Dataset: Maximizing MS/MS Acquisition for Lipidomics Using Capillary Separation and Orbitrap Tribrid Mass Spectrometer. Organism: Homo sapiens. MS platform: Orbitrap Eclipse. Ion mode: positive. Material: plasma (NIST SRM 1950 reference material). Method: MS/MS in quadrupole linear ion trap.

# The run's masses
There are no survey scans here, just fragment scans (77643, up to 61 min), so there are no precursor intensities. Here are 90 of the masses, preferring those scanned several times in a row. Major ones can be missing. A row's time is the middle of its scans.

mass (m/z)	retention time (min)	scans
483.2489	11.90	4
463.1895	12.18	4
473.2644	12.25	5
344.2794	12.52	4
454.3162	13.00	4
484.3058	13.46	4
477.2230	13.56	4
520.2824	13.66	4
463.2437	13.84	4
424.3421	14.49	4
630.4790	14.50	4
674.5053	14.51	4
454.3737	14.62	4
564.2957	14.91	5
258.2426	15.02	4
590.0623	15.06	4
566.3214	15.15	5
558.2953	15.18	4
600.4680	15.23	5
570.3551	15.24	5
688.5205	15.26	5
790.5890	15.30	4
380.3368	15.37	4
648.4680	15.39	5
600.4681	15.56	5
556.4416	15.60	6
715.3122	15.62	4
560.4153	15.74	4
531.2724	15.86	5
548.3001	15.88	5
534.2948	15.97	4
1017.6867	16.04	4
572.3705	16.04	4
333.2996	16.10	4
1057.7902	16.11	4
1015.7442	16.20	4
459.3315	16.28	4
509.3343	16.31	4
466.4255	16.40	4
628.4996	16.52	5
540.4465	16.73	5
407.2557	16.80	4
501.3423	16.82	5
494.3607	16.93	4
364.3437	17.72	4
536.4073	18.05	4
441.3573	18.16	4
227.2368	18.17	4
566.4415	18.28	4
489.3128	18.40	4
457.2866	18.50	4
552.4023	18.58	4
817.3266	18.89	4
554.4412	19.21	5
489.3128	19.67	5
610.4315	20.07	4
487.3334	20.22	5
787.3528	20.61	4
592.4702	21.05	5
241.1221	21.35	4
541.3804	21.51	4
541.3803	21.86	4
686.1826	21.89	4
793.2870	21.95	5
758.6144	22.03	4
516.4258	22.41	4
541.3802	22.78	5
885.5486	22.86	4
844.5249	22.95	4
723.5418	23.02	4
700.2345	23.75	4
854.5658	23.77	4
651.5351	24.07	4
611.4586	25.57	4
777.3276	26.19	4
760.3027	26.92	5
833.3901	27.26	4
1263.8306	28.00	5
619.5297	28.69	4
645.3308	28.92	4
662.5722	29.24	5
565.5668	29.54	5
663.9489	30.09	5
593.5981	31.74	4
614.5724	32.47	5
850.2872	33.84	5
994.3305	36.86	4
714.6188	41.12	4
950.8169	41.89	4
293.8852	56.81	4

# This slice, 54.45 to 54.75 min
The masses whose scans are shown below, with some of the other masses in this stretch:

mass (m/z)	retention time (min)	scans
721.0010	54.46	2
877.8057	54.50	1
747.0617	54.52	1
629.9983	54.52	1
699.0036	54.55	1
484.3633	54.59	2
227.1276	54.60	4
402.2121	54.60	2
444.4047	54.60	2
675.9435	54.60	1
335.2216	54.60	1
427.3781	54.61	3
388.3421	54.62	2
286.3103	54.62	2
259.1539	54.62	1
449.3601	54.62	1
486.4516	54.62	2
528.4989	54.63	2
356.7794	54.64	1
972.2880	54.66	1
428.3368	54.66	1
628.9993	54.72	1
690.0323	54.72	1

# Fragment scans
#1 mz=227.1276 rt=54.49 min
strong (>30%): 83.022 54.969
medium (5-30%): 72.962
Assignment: The ion is C12H19O4+. A better scan would help confirm this. Some main peaks are unassigned, so the spectrum may be mixed.

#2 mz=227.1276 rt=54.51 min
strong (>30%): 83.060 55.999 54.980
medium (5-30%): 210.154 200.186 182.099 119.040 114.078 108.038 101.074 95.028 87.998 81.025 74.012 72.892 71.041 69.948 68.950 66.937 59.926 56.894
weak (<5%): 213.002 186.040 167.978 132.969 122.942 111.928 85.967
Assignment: The ion is C12H19O4+. A better scan would help confirm this. Some main peaks are unassigned, so the spectrum may be mixed.

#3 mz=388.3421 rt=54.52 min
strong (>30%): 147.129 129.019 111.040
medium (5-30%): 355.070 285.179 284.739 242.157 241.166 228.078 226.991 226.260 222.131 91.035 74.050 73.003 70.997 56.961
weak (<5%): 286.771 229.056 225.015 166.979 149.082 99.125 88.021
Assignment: Tentative composition C22H46NO4+. Some main peaks are unassigned, so the spectrum may be mixed.

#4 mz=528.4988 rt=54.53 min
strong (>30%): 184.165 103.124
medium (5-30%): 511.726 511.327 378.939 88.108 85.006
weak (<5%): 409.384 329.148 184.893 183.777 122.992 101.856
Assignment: Tentative composition C32H66NO4+. Some main peaks are unassigned, so the spectrum may be mixed.

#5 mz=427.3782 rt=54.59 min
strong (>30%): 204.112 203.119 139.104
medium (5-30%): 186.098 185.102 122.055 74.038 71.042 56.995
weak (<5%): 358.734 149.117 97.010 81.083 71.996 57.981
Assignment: The ion is C26H51O4+. A better scan would help confirm this. Some main peaks are unassigned, so the spectrum may be mixed.

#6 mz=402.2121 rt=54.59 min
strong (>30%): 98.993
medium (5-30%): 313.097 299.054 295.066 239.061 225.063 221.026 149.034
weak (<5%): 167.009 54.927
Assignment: Likely siloxane background ion. A better scan would help confirm this. (p = 0.93)

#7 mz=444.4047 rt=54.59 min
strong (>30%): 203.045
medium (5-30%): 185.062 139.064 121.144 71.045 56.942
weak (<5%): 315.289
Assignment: The ion is C26H54NO4+. A better scan would help confirm this. Some main peaks are unassigned, so the spectrum may be mixed.

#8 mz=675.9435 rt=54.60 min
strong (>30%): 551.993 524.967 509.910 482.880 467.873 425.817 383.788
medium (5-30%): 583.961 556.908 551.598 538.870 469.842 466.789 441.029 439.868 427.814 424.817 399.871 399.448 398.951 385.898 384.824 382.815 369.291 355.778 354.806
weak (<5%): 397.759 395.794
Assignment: Likely inorganic or metal-containing ion. (p = 0.65)

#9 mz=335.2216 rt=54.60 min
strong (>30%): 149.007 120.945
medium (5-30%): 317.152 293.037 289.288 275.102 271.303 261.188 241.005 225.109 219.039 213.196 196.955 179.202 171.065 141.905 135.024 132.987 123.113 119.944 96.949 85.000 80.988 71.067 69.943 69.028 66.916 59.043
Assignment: Tentative composition C20H31O4+.

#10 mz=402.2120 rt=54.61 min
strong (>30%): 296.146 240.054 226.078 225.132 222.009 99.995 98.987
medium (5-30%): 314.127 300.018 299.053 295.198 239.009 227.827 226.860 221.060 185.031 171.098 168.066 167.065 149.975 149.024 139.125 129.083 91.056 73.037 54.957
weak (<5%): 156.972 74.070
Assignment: Likely siloxane background ion. A better scan would help confirm this. (p = 0.93)

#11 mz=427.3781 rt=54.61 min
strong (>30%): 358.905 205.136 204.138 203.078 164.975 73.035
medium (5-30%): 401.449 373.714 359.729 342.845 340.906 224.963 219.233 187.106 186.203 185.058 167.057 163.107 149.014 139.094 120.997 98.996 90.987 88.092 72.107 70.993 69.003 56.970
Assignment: The ion is C26H51O4+. A better scan would help confirm this. Some main peaks are unassigned, so the spectrum may be mixed.

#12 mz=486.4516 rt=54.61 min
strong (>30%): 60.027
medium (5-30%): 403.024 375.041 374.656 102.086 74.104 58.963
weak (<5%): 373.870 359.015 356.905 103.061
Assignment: Tentative composition C29H60NO4+. Some main peaks are unassigned, so the spectrum may be mixed.

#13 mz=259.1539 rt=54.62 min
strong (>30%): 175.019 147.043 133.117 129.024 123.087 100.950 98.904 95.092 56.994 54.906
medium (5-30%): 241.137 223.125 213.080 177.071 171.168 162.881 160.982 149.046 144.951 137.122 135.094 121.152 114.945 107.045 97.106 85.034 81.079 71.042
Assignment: No formula scored well. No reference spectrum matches.

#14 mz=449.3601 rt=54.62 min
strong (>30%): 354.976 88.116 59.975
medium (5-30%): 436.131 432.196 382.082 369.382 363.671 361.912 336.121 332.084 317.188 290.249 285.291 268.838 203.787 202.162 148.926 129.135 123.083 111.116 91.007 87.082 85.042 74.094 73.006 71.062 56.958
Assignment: Tentative composition C26H50NaO4+. This ion alone may not settle the call. Some main peaks are unassigned, so the spectrum may be mixed.

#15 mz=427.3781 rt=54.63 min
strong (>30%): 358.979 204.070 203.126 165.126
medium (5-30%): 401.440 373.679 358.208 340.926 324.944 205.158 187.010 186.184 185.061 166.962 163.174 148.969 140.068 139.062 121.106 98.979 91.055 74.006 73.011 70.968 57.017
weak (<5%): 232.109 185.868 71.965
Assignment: The ion is C26H51O4+. A better scan would help confirm this. Some main peaks are unassigned, so the spectrum may be mixed.

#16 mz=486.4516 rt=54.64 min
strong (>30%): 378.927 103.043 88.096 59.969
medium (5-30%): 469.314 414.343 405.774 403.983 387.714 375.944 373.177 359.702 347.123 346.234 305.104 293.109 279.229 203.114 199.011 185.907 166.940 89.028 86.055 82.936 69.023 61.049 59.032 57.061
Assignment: Tentative composition C29H60NO4+. Some main peaks are unassigned, so the spectrum may be mixed.

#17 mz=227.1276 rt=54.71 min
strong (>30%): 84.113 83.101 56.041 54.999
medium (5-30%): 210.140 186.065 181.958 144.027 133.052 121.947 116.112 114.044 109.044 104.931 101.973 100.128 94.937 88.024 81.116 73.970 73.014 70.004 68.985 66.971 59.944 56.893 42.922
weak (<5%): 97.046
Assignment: The ion is C12H19O4+. A better scan would help confirm this. Some main peaks are unassigned, so the spectrum may be mixed.

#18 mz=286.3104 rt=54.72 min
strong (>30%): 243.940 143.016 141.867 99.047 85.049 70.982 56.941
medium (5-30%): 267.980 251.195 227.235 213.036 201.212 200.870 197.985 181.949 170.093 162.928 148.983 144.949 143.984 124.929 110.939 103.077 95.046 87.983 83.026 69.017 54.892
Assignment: Tentative composition C18H40NO+. Some main peaks are unassigned, so the spectrum may be mixed.

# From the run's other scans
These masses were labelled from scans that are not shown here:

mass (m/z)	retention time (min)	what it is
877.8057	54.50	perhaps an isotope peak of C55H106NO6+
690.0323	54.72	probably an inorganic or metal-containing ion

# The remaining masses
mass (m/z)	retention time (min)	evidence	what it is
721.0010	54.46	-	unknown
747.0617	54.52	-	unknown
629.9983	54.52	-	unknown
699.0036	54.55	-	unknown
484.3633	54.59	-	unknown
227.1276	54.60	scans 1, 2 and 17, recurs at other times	probably C12H19O4+ (the spectrum may be mixed) (perhaps background, or a peak's tail)
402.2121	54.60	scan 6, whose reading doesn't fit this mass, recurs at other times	unknown (perhaps background, or a peak's tail)
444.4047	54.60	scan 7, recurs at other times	probably C26H54NO4+ (the spectrum may be mixed) (perhaps background, or a peak's tail)
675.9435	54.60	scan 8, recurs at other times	probably an inorganic or metal-containing ion (perhaps background, or a peak's tail)
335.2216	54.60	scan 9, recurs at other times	tentatively C20H31O4+ (perhaps background, or a peak's tail)
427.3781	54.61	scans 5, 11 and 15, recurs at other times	probably C26H51O4+ (the spectrum may be mixed) (perhaps background, or a peak's tail)
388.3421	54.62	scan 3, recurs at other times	tentatively C22H46NO4+ (the spectrum may be mixed) (perhaps background, or a peak's tail)
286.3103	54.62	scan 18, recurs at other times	tentatively C18H40NO+ (the spectrum may be mixed) (perhaps background, or a peak's tail)
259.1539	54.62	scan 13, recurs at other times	unknown (perhaps background, or a peak's tail)
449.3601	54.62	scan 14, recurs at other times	tentatively C26H50NaO4+ (the spectrum may be mixed) (perhaps background, or a peak's tail)
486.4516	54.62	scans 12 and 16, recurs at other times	tentatively C29H60NO4+ (the spectrum may be mixed) (perhaps background, or a peak's tail)
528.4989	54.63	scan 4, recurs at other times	tentatively C32H66NO4+ (the spectrum may be mixed) (perhaps background, or a peak's tail)
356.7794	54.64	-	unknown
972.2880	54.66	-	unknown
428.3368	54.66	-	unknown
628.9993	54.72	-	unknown